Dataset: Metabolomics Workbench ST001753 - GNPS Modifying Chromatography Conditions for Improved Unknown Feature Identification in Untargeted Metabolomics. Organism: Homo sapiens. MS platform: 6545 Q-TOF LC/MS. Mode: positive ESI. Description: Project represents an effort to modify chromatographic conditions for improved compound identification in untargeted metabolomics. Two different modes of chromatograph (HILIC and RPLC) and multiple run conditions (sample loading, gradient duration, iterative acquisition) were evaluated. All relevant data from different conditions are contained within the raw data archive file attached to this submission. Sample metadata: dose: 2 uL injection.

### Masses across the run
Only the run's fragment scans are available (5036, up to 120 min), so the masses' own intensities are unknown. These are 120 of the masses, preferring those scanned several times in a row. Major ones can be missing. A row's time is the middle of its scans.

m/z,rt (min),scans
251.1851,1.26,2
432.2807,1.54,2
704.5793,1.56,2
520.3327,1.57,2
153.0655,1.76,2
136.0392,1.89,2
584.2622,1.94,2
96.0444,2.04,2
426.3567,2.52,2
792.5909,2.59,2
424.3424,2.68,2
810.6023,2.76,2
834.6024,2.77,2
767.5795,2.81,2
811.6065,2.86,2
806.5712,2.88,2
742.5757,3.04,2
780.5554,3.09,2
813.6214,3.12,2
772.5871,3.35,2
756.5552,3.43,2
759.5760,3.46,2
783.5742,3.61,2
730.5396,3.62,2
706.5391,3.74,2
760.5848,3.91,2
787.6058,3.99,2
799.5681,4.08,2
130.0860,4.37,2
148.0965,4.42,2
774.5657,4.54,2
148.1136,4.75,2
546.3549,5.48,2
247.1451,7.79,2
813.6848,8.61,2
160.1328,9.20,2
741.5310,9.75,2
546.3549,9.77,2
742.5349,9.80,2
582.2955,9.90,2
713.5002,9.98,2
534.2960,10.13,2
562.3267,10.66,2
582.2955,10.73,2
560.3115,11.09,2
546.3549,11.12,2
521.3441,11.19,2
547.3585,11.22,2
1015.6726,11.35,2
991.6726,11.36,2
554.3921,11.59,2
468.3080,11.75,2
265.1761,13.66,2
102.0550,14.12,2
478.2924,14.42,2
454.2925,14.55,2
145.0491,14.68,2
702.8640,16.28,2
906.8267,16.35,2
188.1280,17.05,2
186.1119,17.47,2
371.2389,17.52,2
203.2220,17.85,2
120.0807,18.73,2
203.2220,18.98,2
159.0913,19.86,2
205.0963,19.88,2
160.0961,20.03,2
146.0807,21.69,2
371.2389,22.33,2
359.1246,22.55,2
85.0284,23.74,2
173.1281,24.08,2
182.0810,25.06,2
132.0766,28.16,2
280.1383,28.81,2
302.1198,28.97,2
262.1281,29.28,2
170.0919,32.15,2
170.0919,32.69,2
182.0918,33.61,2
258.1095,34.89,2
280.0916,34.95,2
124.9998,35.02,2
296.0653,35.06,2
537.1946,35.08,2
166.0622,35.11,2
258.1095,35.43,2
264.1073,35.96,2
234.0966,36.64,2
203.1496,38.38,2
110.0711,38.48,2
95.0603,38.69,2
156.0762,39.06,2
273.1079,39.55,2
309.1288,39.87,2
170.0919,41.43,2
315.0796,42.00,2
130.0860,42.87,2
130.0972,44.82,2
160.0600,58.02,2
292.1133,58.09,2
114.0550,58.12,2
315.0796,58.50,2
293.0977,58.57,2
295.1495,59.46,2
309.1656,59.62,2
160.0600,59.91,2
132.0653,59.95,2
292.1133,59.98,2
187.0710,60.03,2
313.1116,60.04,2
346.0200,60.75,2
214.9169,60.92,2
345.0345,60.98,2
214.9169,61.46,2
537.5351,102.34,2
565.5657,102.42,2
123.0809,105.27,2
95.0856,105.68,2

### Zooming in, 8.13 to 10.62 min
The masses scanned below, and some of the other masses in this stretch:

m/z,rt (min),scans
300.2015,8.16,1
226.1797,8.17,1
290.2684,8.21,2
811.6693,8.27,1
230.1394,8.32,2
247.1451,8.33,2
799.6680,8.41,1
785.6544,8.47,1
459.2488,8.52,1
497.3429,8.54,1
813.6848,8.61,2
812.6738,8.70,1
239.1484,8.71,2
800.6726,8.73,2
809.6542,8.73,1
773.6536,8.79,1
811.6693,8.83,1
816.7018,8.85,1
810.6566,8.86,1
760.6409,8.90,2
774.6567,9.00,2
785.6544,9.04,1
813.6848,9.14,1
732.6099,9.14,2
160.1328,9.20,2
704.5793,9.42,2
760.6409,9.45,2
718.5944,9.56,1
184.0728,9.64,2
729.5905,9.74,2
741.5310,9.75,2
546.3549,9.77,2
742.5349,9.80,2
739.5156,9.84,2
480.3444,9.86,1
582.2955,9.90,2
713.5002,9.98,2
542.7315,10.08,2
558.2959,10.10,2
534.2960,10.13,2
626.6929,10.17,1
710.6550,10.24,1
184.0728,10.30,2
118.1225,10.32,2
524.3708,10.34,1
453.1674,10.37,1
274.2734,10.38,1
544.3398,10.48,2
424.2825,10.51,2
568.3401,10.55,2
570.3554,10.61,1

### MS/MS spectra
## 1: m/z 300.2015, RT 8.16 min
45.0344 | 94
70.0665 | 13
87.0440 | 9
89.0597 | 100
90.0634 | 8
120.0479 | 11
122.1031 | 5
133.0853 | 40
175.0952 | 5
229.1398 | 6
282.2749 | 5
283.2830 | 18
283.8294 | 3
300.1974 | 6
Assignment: Likely Hexaethylene glycol, OCCOCCOCCOCCOCCOCCO (C12H26O7, [M+NH4]+). Confidence 0.88.
Annotated peaks:
  87.0440: C4H7O2+
  89.0597: C4H9O2+
  133.0853: C6H13O3+
  300.1974: precursor
Chance of each structure for C12H26O7 [M+NH4]+:
  0.88 Hexaethylene glycol, OCCOCCOCCOCCOCCOCCO
  0.12 other

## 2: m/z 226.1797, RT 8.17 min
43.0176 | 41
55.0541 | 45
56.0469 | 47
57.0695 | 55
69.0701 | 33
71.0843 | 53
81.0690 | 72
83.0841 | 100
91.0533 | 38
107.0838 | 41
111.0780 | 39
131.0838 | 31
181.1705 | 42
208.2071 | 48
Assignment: Ion formula C13H24NO2+; adduct and structure open.

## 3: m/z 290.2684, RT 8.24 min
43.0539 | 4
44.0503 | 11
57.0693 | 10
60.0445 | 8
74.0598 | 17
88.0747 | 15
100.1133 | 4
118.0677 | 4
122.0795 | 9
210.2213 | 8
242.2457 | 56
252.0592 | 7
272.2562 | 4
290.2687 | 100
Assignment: Ion formula probably C16H36NO3+.

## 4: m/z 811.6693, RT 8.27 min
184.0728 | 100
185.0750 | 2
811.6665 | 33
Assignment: sphingomyelin; SM 42:3;O2; C47H91N2O6P; [M+H]+.
Annotated peaks:
  184.0728: C5H15NO4P+
  811.6665: precursor

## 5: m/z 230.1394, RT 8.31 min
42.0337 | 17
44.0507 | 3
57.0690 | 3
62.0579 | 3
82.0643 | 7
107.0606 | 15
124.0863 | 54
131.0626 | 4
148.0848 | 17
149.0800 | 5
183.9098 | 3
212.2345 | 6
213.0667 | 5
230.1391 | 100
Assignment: Ion formula probably C12H16N5+. This spectrum alone may not be enough to confirm it. Confidence 0.79.
Annotated peaks:
  42.0337: C2H4N+
  57.0690: C4H9+
  82.0643: C5H8N+
  107.0606: C6H7N2+
  124.0863: C6H10N3+
  230.1391: precursor

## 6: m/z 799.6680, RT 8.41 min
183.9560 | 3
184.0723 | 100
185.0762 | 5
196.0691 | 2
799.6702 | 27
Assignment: sphingomyelin; SM 41:2;O2; C46H91N2O6P; [M+H]+.
Annotated peaks:
  184.0723: C5H15NO4P+
  799.6702: precursor

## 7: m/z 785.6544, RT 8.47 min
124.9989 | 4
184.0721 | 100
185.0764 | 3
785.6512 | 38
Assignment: SM 40:2;O2, C45H89N2O6P, [M+H]+; sphingomyelin by its class-specific fragments.
Annotated peaks:
  184.0721: C5H15NO4P+
  785.6512: precursor

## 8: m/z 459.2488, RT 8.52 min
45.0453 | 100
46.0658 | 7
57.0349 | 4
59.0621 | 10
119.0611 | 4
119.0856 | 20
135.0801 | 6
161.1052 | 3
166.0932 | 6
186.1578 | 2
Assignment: Fragments with one fitting formula: 119.0856 C9H11+, 46.0658 C2H8N+.

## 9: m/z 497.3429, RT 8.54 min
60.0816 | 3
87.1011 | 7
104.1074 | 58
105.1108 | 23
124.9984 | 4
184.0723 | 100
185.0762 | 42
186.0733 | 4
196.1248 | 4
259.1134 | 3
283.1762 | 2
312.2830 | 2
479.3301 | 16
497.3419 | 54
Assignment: Ion formula C24H51NO7P+; adduct and structure open. The selected precursor is its M+1 isotope peak. Confidence 0.97.

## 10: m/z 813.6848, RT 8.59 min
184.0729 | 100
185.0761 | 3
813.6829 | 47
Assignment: C47H94N2O6P+; most likely C47H93N2O6P as [M+H]+. No structure assigned. Confidence 0.97.
Annotated peaks:
  184.0729: C5H15NO4P+
  813.6829: precursor

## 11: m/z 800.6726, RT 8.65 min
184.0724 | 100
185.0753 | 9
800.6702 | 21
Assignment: Likely the lipid SM 41:2;O2 (C46H91N2O6P, [M+H]+). The selected precursor is its M+1 isotope peak. Confidence 0.88.

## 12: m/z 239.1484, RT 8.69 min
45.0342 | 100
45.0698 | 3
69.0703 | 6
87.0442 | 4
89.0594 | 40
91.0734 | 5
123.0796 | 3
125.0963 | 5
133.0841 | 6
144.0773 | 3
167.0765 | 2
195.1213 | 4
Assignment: Likely pentaethylene glycol, OCCOCCOCCOCCOCCO or a close isomer (C10H22O6, [M+H]+). Confidence 0.78.
Annotated peaks:
  45.0342: C2H5O+
  69.0703: C5H9+
  89.0594: C4H9O2+
  125.0963: C8H13O+
  195.1213: C8H19O5+ loss of C2H4O
Chance of each structure for C10H22O6 [M+H]+:
  0.32 pentaethylene glycol, OCCOCCOCCOCCOCCO
  0.68 other

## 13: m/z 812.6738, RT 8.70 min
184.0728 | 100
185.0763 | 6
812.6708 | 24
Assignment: Lipid SM 42:3;O2 (C47H91N2O6P, [M+H]+); chains and positions are not fixed. The selected precursor is its M+1 isotope peak. Confidence 0.92.

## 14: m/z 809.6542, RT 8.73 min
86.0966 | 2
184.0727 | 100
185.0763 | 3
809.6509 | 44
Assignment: C47H90N2O6P+; most likely C47H89N2O6P as [M+H]+. No structure assigned. Confidence 0.83.
Annotated peaks:
  184.0727: C5H15NO4P+
  809.6509: precursor

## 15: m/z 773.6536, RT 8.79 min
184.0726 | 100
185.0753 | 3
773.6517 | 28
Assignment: Lipid SM 39:1;O2 (C44H89N2O6P, [M+H]+); chains and positions are not fixed. Confidence 0.98.
Annotated peaks:
  184.0726: C5H15NO4P+
  773.6517: precursor

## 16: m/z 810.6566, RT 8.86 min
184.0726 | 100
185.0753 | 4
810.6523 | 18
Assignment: Likely the lipid SM 42:4;O2 (C47H89N2O6P, [M+H]+). The selected precursor is its M+1 isotope peak. Confidence 0.74.

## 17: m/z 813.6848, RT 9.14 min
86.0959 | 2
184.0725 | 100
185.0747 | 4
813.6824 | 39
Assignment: SM 42:2;O2, C47H93N2O6P, [M+H]+; sphingomyelin by its class-specific fragments.
Annotated peaks:
  184.0725: C5H15NO4P+
  813.6824: precursor

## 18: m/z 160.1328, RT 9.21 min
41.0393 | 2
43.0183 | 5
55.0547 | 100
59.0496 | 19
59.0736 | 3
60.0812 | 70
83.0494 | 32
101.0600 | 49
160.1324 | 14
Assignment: Ion formula C8H18NO2+; adduct and structure open. Confidence 1.00.
Annotated peaks:
  43.0183: C2H3O+
  55.0547: C4H7+
  59.0496: C3H7O+
  60.0812: C3H10N+
  83.0494: C5H7O+
  101.0600: C5H9O2+ loss of C3H9N
  160.1324: precursor

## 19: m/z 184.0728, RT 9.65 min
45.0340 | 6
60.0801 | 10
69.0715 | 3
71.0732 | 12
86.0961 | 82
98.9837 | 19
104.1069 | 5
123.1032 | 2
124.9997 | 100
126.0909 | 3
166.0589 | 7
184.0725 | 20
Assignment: Ion formula C5H15NO4P+; adduct and structure open. May be an in-source fragment. Confidence 1.00.
Annotated peaks:
  45.0340: C2H5O+
  60.0801: C3H10N+
  86.0961: C5H12N+ loss of H3PO4
  98.9837: H4O4P+ loss of C5H11N
  104.1069: C5H14NO+ loss of HPO3
  124.9997: C2H6O4P+ loss of C3H9N
  184.0725: precursor

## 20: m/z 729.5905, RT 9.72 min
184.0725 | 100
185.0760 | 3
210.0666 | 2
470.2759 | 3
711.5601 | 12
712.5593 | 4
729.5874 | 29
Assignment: sphingomyelin; SM 36:2;O2; C41H81N2O6P; [M+H]+.
Annotated peaks:
  184.0725: C5H15NO4P+
  729.5874: precursor

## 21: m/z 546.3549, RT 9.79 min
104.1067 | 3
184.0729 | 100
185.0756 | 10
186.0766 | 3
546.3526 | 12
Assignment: Lipid: LPC 20:3 (C28H52NO7P, [M+H]+). Double-bond position and branching are not determined.
Annotated peaks:
  184.0729: C5H15NO4P+
  546.3526: precursor

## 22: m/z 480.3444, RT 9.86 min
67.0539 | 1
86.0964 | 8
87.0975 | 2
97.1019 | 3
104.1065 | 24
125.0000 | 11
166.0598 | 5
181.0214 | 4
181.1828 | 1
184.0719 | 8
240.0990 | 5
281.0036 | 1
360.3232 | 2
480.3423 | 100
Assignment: C24H51NO6P+; most likely C24H50NO6P as [M+H]+. No structure assigned. Confidence 0.96. Likely class: Glycerophospholipids.
Annotated peaks:
  67.0539: C5H7+
  86.0964: C5H12N+
  97.1019: C7H13+
  104.1065: C5H14NO+
  125.0000: C2H6O4P+
  184.0719: C5H15NO4P+
  240.0990: C8H19NO5P+
  480.3423: precursor

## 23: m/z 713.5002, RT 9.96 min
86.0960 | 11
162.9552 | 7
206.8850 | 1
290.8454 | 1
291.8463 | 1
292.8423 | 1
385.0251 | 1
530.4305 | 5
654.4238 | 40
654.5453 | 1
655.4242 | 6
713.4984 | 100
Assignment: Mass differences fit C3H9N to 654.4238. Fragments with one fitting formula: 86.0960 C5H12N+. Often a marker: 86.0960 (leucine or isoleucine immonium); isomers are possible.

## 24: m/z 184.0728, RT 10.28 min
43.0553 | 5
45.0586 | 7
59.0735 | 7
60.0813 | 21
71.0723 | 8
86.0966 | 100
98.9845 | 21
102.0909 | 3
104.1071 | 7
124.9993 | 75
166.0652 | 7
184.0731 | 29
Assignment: Ion formula C5H15NO4P+; adduct and structure open. May be an in-source fragment. Confidence 1.00.
Annotated peaks:
  60.0813: C3H10N+
  86.0966: C5H12N+ loss of H3PO4
  98.9845: H4O4P+ loss of C5H11N
  104.1071: C5H14NO+ loss of HPO3
  124.9993: C2H6O4P+ loss of C3H9N
  184.0731: precursor

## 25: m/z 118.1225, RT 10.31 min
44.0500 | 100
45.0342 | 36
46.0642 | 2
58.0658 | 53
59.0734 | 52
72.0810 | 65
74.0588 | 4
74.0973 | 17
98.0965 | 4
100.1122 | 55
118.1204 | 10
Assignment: [M+H]+, C6H15NO, CCN(CC)CCO, N,N-Diethylethanolamine [level 2].
Annotated peaks:
  44.0500: C2H6N+ loss of C4H10O
  45.0342: C2H5O+ loss of C4H11N
  46.0642: C2H8N+ loss of C4H8O
  58.0658: C3H8N+ loss of C3H8O
  72.0810: C4H10N+ loss of C2H6O
  74.0973: C4H12N+ loss of C2H4O
  100.1122: C6H14N+ loss of H2O

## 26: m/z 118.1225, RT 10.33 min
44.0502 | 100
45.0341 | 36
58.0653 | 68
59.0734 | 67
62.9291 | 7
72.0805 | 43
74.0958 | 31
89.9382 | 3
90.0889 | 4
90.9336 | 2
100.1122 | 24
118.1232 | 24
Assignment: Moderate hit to N,N-Diethylethanolamine, CCN(CC)CCO; C6H15NO as [M+H]+. The formula is firmer than the structure.
Annotated peaks:
  44.0502: C2H6N+ loss of C4H10O
  45.0341: C2H5O+ loss of C4H11N
  58.0653: C3H8N+ loss of C3H8O
  72.0805: C4H10N+ loss of C2H6O
  74.0958: C4H12N+ loss of C2H4O
  100.1122: C6H14N+ loss of H2O
  118.1232: precursor

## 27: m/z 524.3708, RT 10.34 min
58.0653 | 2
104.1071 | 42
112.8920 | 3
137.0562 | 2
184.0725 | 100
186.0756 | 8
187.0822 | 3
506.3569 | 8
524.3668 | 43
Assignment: LPC 18:0, C26H54NO7P, [M+H]+; lysophosphatidylcholine by its class-specific fragments.
Annotated peaks:
  104.1071: C5H14NO+
  184.0725: C5H15NO4P+
  506.3569: C26H53NO6P+ loss of H2O
  524.3668: precursor

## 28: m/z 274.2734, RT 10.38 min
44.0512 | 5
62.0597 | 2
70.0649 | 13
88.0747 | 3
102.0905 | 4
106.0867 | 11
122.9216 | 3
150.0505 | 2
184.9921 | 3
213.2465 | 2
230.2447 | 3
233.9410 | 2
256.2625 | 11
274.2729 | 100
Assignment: C16H36NO2+; most likely C16H35NO2 as [M+H]+. No structure assigned. Confidence 0.83.
Annotated peaks:
  62.0597: C2H8NO+
  70.0649: C4H8N+
  88.0747: C4H10NO+
  102.0905: C5H12NO+
  106.0867: C4H12NO2+
  256.2625: C16H34NO+ loss of H2O
  274.2729: precursor
Chance of each structure:
  0.23 Lauryldiethanolamine, CCCCCCCCCCCCN(CCO)CCO as [M+H]+
  0.08 Palmitic acid, CCCCCCCCCCCCCCCC(=O)O as [M+NH4]+
  0.69 other

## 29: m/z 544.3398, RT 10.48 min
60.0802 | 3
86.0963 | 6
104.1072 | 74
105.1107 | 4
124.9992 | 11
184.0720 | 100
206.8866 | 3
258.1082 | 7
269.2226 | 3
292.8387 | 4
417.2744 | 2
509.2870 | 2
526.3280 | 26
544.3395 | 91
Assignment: [M+H]+ of LPC 20:4, C28H50NO7P (rule-based lipid annotation).
Annotated peaks:
  86.0963: C5H12N+
  104.1072: C5H14NO+
  124.9992: C2H6O4P+
  184.0720: C5H15NO4P+
  258.1082: C8H21NO6P+
  526.3280: C28H49NO6P+ loss of H2O
  544.3395: precursor

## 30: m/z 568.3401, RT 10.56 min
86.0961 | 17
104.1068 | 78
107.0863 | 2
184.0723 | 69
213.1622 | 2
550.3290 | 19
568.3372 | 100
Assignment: Fragments are those of a lysophosphatidylcholine. Mass fits LPC 22:6, C30H50NO7P, as [M+H]+. The chain is known only by its carbons and double bonds.
Annotated peaks:
  86.0961: C5H12N+
  104.1068: C5H14NO+
  184.0723: C5H15NO4P+
  550.3290: C30H49NO6P+ loss of H2O
  568.3372: precursor

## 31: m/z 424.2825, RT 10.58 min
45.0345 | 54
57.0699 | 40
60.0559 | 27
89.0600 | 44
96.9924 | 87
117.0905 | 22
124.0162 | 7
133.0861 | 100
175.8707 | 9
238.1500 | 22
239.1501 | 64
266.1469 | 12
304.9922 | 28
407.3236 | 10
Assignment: Fragments with one fitting formula: 133.0861 C6H13O3+, 89.0600 C4H9O2+, 57.0699 C4H9+. Often a marker: 133.0861 (polyethylene glycol unit), 89.0600 (polyethylene glycol unit); isomers are possible.

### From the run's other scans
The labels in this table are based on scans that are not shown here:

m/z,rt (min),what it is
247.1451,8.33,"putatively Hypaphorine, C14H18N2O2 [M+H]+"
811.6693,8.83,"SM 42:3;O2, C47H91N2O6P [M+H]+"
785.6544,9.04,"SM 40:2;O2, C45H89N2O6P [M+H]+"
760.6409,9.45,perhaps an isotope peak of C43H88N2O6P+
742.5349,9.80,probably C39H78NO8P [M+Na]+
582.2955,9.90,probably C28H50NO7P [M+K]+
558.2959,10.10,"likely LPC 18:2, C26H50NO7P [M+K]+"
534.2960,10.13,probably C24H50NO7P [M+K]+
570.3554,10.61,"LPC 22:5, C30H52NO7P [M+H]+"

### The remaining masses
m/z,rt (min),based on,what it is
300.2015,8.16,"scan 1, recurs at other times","likely Hexaethylene glycol, C12H26O7 [M+NH4]+, usually a lab contaminant (perhaps background, or a peak's tail)"
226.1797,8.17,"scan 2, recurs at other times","probably C13H24NO2+ (perhaps background, or a peak's tail)"
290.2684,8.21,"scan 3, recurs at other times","tentatively C16H36NO3+ (perhaps background, or a peak's tail)"
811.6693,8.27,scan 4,"SM 42:3;O2, C47H91N2O6P [M+H]+"
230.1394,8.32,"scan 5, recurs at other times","tentatively C12H16N5+ (perhaps background, or a peak's tail)"
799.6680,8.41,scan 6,"SM 41:2;O2, C46H91N2O6P [M+H]+"
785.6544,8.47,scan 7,"SM 40:2;O2, C45H89N2O6P [M+H]+"
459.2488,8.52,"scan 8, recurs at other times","no label (perhaps background, or a peak's tail)"
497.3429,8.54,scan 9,perhaps an isotope peak of C24H51NO7P+
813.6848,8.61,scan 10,probably C47H93N2O6P [M+H]+
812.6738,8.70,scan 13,perhaps an isotope peak of C47H92N2O6P+
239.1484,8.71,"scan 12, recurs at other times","likely pentaethylene glycol or an isomer, C10H22O6 [M+H]+, usually a lab contaminant (perhaps background, or a peak's tail)"
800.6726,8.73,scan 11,perhaps an isotope peak of C46H92N2O6P+
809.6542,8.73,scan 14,probably C47H89N2O6P [M+H]+
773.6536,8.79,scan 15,"SM 39:1;O2, C44H89N2O6P [M+H]+"
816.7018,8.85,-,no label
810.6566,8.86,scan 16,perhaps an isotope peak of C47H90N2O6P+
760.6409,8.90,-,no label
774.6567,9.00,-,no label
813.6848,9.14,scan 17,"SM 42:2;O2, C47H93N2O6P [M+H]+"
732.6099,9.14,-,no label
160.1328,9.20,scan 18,C8H18NO2+
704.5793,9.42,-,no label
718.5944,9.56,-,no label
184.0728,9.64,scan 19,C5H15NO4P+
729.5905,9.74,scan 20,"SM 36:2;O2, C41H81N2O6P [M+H]+"
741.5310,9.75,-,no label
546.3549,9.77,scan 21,"LPC 20:3, C28H52NO7P [M+H]+"
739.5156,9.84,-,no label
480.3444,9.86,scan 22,probably C24H50NO6P [M+H]+
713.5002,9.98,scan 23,no label
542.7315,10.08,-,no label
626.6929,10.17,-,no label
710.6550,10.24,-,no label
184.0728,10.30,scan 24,C5H15NO4P+
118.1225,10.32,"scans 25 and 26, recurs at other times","putatively N,N-Diethylethanolamine, C6H15NO [M+H]+, usually a lab contaminant (perhaps background, or a peak's tail)"
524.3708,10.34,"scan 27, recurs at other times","LPC 18:0, C26H54NO7P [M+H]+ (perhaps background, or a peak's tail)"
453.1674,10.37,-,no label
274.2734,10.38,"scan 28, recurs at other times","probably C16H35NO2 [M+H]+ (perhaps background, or a peak's tail)"
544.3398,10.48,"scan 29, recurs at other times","LPC 20:4, C28H50NO7P [M+H]+ (perhaps background, or a peak's tail)"
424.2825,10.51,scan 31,no label
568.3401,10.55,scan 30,"LPC 22:6, C30H50NO7P [M+H]+"